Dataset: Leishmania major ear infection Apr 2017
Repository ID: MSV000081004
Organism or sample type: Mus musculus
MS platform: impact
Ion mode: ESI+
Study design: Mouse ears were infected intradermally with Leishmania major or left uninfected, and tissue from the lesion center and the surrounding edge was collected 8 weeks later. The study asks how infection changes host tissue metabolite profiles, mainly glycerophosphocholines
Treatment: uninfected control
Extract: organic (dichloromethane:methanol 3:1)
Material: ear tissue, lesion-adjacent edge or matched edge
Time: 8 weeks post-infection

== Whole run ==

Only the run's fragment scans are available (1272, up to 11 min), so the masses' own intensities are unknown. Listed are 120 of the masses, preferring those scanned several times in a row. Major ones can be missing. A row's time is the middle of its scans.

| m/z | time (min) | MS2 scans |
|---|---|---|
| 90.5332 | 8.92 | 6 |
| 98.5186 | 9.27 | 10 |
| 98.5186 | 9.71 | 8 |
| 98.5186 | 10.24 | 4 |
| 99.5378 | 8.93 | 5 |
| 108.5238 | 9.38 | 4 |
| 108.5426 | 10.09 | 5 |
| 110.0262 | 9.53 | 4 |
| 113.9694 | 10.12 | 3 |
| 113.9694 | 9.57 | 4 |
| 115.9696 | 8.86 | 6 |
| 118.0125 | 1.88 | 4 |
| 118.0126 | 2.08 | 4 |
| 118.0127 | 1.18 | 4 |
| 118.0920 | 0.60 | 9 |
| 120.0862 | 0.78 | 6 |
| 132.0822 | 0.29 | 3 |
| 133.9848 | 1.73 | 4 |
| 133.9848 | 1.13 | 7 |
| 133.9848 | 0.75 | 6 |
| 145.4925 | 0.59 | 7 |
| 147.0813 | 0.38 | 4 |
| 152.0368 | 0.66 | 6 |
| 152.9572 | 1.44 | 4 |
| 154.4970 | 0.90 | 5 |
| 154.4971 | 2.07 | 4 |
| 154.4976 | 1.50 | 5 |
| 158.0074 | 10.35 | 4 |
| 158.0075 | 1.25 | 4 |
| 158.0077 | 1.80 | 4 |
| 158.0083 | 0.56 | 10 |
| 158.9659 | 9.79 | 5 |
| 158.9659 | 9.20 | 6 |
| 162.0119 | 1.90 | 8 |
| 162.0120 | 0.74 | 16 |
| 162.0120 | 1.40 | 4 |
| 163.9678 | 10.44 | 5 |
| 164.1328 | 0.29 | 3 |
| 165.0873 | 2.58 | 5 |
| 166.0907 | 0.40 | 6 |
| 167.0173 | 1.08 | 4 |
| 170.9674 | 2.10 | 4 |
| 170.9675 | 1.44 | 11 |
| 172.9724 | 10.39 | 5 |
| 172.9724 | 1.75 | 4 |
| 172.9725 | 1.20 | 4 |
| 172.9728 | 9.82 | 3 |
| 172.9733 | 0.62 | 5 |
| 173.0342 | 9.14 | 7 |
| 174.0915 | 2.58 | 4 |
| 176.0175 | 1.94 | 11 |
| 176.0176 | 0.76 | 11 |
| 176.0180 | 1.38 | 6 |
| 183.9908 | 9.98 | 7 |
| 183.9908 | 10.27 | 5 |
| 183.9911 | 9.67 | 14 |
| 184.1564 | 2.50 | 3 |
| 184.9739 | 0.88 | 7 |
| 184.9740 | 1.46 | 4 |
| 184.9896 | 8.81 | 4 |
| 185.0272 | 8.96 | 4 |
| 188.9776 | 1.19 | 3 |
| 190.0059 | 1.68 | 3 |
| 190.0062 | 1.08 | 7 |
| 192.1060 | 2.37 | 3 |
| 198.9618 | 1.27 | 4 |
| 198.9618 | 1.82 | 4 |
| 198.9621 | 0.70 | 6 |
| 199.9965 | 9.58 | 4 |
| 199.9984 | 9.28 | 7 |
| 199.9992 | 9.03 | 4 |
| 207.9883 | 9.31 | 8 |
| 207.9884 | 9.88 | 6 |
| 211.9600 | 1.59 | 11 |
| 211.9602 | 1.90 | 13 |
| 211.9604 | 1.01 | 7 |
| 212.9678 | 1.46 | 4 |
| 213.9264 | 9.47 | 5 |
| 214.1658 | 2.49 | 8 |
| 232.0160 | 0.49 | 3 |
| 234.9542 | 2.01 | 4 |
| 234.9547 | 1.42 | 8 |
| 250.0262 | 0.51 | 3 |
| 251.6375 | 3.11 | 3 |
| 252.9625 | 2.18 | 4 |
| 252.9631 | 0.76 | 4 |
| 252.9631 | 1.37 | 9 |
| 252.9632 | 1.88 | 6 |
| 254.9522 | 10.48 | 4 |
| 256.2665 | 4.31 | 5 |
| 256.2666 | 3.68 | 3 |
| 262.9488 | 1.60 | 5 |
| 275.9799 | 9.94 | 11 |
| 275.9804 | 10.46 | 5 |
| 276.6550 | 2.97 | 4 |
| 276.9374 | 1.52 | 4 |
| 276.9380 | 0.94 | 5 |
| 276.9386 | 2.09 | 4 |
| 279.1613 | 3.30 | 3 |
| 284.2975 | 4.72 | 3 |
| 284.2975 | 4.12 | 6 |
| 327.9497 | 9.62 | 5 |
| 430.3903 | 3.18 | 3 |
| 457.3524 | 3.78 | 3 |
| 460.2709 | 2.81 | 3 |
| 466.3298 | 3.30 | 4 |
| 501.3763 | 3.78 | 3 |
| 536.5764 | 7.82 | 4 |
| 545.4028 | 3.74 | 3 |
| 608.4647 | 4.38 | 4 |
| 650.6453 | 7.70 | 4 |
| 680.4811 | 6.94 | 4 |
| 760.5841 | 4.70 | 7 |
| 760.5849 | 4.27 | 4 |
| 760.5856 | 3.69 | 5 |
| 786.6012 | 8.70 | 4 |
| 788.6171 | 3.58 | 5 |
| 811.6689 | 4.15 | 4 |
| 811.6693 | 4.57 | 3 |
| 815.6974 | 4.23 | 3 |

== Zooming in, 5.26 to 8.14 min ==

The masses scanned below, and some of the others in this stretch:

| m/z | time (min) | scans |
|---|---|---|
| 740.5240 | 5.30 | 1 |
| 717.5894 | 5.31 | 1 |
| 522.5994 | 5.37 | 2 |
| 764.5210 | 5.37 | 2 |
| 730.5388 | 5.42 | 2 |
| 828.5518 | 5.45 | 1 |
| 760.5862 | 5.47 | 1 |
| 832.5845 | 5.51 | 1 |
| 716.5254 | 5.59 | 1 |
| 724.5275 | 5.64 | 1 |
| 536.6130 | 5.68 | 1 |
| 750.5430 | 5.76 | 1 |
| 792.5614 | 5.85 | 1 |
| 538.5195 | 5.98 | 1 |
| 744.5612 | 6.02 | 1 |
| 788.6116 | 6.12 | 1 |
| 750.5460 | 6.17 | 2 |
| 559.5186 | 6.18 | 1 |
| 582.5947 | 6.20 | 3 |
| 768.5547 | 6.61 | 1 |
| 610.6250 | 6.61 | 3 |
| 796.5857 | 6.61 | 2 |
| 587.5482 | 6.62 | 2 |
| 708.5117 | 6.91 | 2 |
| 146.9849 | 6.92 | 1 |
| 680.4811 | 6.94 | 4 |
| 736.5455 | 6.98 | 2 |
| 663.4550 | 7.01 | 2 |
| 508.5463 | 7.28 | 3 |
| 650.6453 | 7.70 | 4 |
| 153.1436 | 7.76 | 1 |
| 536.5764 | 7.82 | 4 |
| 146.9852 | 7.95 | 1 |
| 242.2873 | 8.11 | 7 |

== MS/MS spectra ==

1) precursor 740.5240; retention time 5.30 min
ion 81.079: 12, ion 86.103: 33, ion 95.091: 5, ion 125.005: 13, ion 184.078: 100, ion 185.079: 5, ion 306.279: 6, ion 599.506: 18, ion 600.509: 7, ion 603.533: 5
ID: Ion formula C41H75NO8P+; adduct and structure open. Much of the strong signal is not assigned to this ion.

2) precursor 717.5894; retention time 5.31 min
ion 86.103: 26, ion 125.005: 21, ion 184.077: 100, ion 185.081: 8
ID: Probably SM 35:1;O2, C40H81N2O6P, as [M+H]+. This scan alone may not settle the call. Estimated probability 0.76.
Peak assignments: 184.077: C12H10NO+

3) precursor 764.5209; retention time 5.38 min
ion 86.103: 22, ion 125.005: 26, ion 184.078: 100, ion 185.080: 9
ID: Likely formula C43H74NO8P ([M+H]+, ion C43H75NO8P+). This scan alone may not settle the call. Estimated probability 0.84.
Peak assignments: 184.078: C12H10NO+

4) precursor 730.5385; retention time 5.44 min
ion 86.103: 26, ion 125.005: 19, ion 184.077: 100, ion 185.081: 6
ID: Ion formula C40H77NO8P+; adduct and structure open. Estimated probability 1.00.
Peak assignments: 184.077: C12H10NO+

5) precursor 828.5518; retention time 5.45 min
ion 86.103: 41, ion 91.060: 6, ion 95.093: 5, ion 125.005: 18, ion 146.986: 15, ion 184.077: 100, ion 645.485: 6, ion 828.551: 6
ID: Likely formula C48H78NO8P ([M+H]+, ion C48H79NO8P+). Estimated probability 0.92.
Peak assignments: 828.551: precursor; 184.077: C12H10NO+; 146.986: C4H4O4P+

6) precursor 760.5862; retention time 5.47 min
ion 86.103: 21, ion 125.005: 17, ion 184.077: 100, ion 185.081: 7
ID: PC 34:1, C42H82NO8P, [M+H]+ (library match).
Peak assignments: 184.077: C12H10NO+

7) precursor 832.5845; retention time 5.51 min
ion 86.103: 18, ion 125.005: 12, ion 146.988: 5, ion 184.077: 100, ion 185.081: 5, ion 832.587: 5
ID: Likely formula C48H82NO8P ([M+H]+, ion C48H83NO8P+). Estimated probability 0.96.
Peak assignments: 832.587: precursor; 184.077: C12H10NO+

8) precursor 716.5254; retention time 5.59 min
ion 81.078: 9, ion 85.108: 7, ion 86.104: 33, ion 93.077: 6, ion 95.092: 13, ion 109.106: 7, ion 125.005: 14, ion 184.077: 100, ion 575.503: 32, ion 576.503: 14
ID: Ion formula C39H75NO8P+; adduct and structure open. Estimated probability 0.96. Likely class: Glycerophospholipids.
Peak assignments: 575.503: C37H67O4+; 184.077: C12H10NO+

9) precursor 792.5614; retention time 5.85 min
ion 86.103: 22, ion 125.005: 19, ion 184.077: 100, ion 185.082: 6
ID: Likely formula C45H78NO8P ([M+H]+, ion C45H79NO8P+). This scan alone may not settle the call. Estimated probability 0.83.
Peak assignments: 184.077: C12H10NO+

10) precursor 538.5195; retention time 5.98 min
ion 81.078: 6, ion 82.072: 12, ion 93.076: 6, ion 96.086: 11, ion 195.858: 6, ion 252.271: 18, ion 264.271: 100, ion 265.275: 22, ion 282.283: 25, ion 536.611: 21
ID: ceramide; Cer 18:1;O2/16:0; C34H67NO3; [M+H]+. Double-bond positions are not determined.
Peak assignments: 264.271: C18H34N+; 252.271: C17H34N+

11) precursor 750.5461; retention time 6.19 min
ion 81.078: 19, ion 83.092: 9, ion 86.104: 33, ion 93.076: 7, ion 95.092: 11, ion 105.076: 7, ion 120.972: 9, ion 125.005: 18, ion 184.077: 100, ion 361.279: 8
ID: Best ion formula, uncertain: C43H77NO7P+. Estimated probability 0.75.
Peak assignments: 184.077: C12H10NO+

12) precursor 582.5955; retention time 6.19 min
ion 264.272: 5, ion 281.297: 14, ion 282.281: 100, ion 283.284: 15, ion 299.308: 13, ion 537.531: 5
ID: [M+NH4]+ of C36H72N2O2; a weak lead is N-[2-(hexadecanoylamino)ethyl]octadecanamide, CCCCCCCCCCCCCCCCCC(=O)NCCNC(=O)CCCCCCCCCCCCCCC or something close to it. Estimated probability 0.69.
Peak assignments: 299.308: C18H39N2O+; 282.281: C18H36NO+; 281.297: C18H37N2+; 264.272: C18H34N+

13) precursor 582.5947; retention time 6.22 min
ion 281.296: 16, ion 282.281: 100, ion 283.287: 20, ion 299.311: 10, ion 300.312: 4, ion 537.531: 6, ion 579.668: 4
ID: [M+NH4]+ of C36H72N2O2; a weak lead is N-[2-(hexadecanoylamino)ethyl]octadecanamide, CCCCCCCCCCCCCCCCCC(=O)NCCNC(=O)CCCCCCCCCCCCCCC or something close to it. Estimated probability 0.70.
Peak assignments: 282.281: C18H36NO+; 281.296: C18H37N2+

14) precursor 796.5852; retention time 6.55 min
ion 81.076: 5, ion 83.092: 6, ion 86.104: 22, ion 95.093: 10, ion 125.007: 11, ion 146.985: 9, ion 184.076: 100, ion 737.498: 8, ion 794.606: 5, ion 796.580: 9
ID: Likely formula C45H82NO8P ([M+H]+, ion C45H83NO8P+). Estimated probability 0.95.
Peak assignments: 796.580: precursor; 146.985: C4H4O4P+

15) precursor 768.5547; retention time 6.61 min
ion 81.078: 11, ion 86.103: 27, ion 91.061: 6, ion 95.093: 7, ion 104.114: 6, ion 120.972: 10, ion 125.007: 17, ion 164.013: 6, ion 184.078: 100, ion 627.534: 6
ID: Ion formula C43H79NO8P+; adduct and structure open. Estimated probability 0.97.
Peak assignments: 627.534: C41H71O4+; 184.078: C12H10NO+

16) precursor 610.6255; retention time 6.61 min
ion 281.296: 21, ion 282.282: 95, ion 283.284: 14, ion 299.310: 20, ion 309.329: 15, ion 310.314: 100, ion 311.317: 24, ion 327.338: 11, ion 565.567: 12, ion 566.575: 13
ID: Candidate ion formulas, none certain: C38H80N3O2+ 0.34. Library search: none.

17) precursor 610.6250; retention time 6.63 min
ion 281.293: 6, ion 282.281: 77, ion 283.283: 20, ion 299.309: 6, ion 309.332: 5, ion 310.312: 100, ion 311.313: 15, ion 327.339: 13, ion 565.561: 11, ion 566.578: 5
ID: Candidate ion formulas, none certain: C38H80N3O2+ 0.13. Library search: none.

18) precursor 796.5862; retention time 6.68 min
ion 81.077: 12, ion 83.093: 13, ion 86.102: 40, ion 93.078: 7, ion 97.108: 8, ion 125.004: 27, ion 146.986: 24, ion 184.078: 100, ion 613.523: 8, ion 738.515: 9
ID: Best ion formula, uncertain: C45H83NO8P+.
Peak assignments: 738.515: C41H73NO8P+ loss of C4H10; 613.523: C40H69O4+; 184.078: C12H10NO+; 146.986: C4H4O4P+

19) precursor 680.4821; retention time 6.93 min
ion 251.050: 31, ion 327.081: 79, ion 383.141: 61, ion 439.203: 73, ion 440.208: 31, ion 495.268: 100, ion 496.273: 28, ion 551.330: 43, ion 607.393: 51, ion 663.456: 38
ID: Best ion formula, uncertain: C42H67NO4P+. Estimated probability 0.85.
Peak assignments: 663.456: C42H64O4P+ loss of NH3; 607.393: C38H56O4P+ loss of C4H11N; 551.330: C34H48O4P+; 495.268: C30H40O4P+; 439.203: C26H32O4P+; 383.141: C22H24O4P+

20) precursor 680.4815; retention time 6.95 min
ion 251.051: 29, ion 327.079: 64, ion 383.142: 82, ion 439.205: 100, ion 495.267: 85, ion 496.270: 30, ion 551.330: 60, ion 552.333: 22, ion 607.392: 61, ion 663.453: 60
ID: Likely Tris(2,4-di-tert-butylphenyl)phosphate, CC(C)(C)c1ccc(OP(=O)(Oc2ccc(C(C)(C)C)cc2C(C)(C)C)Oc2ccc(C(C)(C)C)cc2C(C)(C)C)c(C(C)(C)C)c1 (C42H63O4P, [M+NH4]+). Estimated probability 0.70.
Candidates for C42H63O4P [M+NH4]+, with the chance of each: 0.70 Tris(2,4-di-tert-butylphenyl)phosphate, CC(C)(C)c1ccc(OP(=O)(Oc2ccc(C(C)(C)C)cc2C(C)(C)C)Oc2ccc(C(C)(C)C)cc2C(C)(C)C)c(C(C)(C)C)c1; 0.30 none of these
Peak assignments: 663.453: C42H64O4P+ loss of NH3; 607.392: C38H56O4P+ loss of C4H11N; 551.330: C34H48O4P+; 495.267: C30H40O4P+; 439.205: C26H32O4P+; 383.142: C22H24O4P+

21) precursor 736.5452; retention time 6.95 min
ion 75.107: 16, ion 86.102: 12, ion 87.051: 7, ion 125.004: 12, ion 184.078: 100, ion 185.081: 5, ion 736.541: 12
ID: Best ion formula, uncertain: C39H79NO9P+. This scan alone may not settle the call. Estimated probability 0.77.
Peak assignments: 184.078: C12H10NO+

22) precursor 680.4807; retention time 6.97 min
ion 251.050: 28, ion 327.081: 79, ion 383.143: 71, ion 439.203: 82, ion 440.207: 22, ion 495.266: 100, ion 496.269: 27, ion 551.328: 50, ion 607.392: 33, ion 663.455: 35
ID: Likely Tris(2,4-di-tert-butylphenyl)phosphate, CC(C)(C)c1ccc(OP(=O)(Oc2ccc(C(C)(C)C)cc2C(C)(C)C)Oc2ccc(C(C)(C)C)cc2C(C)(C)C)c(C(C)(C)C)c1 (C42H63O4P, [M+NH4]+). Estimated probability 0.70.
Candidates for C42H63O4P [M+NH4]+, with the chance of each: 0.70 Tris(2,4-di-tert-butylphenyl)phosphate, CC(C)(C)c1ccc(OP(=O)(Oc2ccc(C(C)(C)C)cc2C(C)(C)C)Oc2ccc(C(C)(C)C)cc2C(C)(C)C)c(C(C)(C)C)c1; 0.30 none of these
Peak assignments: 663.455: C42H64O4P+ loss of NH3; 607.392: C38H56O4P+ loss of C4H11N; 551.328: C34H48O4P+; 495.266: C30H40O4P+; 439.203: C26H32O4P+; 383.143: C22H24O4P+

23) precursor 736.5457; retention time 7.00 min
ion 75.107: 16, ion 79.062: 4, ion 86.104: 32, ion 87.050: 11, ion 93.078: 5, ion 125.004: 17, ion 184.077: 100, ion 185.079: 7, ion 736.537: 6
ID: A weak lead: PS O-33:0, C39H78NO9P, [M+H]+. This scan alone may not settle the call. Estimated probability 0.52.
Peak assignments: 184.077: C12H10NO+

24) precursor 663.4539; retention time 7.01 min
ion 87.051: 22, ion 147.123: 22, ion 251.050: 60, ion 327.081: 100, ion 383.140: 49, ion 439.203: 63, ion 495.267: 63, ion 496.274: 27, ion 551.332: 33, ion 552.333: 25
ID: Elutes with scan 20, and together they fit one molecule, C42H63O4P, as [M+NH4]+ there and [M+H]+ here. So this ion is probably C42H64O4P+.
Candidates for C42H63O4P [M+H]+, with the chance of each: 0.14 Tris(2,4-di-tert-butylphenyl)phosphate, CC(C)(C)c1ccc(OP(=O)(Oc2ccc(C(C)(C)C)cc2C(C)(C)C)Oc2ccc(C(C)(C)C)cc2C(C)(C)C)c(C(C)(C)C)c1; 0.05 tris(2,6-ditert-butylphenyl) phosphate, CC(C)(C)c1cccc(C(C)(C)C)c1OP(=O)(Oc1c(C(C)(C)C)cccc1C(C)(C)C)Oc1c(C(C)(C)C)cccc1C(C)(C)C; 0.03 tris(2,3-ditert-butylphenyl) phosphate, CC(C)(C)c1cccc(OP(=O)(Oc2cccc(C(C)(C)C)c2C(C)(C)C)Oc2cccc(C(C)(C)C)c2C(C)(C)C)c1C(C)(C)C; 0.78 none of these
Peak assignments: 551.332: C34H48O4P+; 495.267: C30H40O4P+; 439.203: C26H32O4P+; 383.140: C22H24O4P+

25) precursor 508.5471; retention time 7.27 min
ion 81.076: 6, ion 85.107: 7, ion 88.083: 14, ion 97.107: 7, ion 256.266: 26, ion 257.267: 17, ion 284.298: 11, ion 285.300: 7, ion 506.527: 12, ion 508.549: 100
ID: Best ion formula, uncertain: C34H70NO+. This scan alone may not settle the call.

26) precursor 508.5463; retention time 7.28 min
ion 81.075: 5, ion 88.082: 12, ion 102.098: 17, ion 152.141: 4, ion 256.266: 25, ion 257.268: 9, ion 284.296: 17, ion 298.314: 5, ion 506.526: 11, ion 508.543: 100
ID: Best ion formula, uncertain: C34H70NO+.

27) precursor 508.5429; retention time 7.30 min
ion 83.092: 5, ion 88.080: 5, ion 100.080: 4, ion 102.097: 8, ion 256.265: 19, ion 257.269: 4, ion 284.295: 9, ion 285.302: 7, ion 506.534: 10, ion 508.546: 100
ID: Best ion formula, uncertain: C34H70NO+.

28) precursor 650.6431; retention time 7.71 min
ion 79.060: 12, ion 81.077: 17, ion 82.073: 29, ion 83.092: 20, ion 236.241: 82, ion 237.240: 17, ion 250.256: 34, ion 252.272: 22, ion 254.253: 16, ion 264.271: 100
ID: ceramide; Cer 42:1;O2; C42H83NO3; [M+H]+.
Peak assignments: 264.271: C18H34N+; 250.256: C17H32N+

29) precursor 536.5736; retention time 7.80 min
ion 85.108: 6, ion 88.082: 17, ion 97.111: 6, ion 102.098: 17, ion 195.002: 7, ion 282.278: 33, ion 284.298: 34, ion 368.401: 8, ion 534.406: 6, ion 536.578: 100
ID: Best ion formula, uncertain: C36H74NO+. This scan alone may not settle the call.

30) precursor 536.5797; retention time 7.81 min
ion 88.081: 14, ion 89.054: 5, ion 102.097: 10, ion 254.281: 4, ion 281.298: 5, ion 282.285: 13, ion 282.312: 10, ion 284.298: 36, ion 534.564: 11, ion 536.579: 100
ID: Best ion formula, uncertain: C36H74NO+. This scan alone may not settle the call.

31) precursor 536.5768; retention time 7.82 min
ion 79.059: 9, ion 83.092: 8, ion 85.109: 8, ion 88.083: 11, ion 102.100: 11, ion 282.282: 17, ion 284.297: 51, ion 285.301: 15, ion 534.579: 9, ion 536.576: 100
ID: Best ion formula, uncertain: C36H74NO+.

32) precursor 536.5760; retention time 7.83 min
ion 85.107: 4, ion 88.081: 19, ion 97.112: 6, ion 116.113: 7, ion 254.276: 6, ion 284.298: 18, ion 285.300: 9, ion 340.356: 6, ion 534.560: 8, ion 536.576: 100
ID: Best ion formula, uncertain: C36H74NO+. This scan alone may not settle the call.

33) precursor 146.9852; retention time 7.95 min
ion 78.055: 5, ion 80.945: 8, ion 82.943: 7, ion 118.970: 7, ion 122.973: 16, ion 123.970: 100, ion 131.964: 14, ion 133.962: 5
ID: Likely inorganic or metal-containing ion. This scan alone may not settle the call. Estimated probability 0.78.

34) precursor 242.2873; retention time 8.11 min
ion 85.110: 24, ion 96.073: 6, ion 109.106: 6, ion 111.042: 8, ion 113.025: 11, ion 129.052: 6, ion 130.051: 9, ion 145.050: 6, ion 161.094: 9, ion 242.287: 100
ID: Formula: undetermined. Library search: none.

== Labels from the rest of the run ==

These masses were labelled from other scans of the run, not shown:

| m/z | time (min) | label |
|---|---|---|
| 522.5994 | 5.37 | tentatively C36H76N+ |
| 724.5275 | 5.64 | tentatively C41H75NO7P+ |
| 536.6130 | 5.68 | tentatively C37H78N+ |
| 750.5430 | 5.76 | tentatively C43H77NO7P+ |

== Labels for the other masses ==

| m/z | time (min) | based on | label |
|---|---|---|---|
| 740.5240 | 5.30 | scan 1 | probably C41H75NO8P+ (the spectrum may be mixed) |
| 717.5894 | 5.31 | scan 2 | likely SM 35:1;O2, C40H81N2O6P [M+H]+ |
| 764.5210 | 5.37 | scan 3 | probably C43H74NO8P [M+H]+ |
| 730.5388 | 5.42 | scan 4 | C40H77NO8P+ |
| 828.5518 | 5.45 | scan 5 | probably C48H78NO8P [M+H]+ |
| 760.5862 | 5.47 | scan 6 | putatively PC 34:1, C42H82NO8P [M+H]+ |
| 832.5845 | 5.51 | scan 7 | probably C48H82NO8P [M+H]+ |
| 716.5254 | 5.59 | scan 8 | C39H75NO8P+ |
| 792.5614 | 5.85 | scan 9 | probably C45H78NO8P [M+H]+ |
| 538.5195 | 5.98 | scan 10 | Cer 18:1;O2/16:0, C34H67NO3 [M+H]+ |
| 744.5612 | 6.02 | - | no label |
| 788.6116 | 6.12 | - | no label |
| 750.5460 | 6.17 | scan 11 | tentatively C43H77NO7P+ |
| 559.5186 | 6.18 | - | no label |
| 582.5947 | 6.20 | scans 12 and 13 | tentatively N-[2-(hexadecanoylamino)ethyl]octadecanamide or an isomer, C36H72N2O2 [M+NH4]+, usually a lab contaminant |
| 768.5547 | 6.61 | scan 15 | C43H79NO8P+ |
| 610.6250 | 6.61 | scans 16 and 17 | no label |
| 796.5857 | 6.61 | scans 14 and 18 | probably C45H82NO8P [M+H]+ |
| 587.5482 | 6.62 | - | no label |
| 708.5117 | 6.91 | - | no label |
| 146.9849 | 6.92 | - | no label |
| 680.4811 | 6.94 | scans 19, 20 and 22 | likely Tris(2,4-di-tert-butylphenyl)phosphate, C42H63O4P [M+NH4]+, usually a lab contaminant |
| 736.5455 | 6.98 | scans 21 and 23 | tentatively PS O-33:0, C39H78NO9P [M+H]+ |
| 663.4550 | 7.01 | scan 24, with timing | probably [M+H]+ of the molecule that gives 680.4811 (likely Tris(2,4-di-tert-butylphenyl)phosphate), usually a lab contaminant |
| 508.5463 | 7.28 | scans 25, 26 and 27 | tentatively C34H70NO+ |
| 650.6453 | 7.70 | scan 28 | Cer 42:1;O2, C42H83NO3 [M+H]+ |
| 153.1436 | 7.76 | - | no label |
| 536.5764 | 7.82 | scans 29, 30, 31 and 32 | tentatively C36H74NO+ |
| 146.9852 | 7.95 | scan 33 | probably an inorganic or metal-containing ion |
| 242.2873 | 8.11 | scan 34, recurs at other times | no label (perhaps background, or a peak's tail) |

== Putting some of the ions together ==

- At 6.94 min, 2 masses probably come from one molecule, likely Tris(2,4-di-tert-butylphenyl)phosphate (C42H63O4P), usually a lab contaminant: 680.4811 [M+NH4]+ and 663.4550 [M+H]+.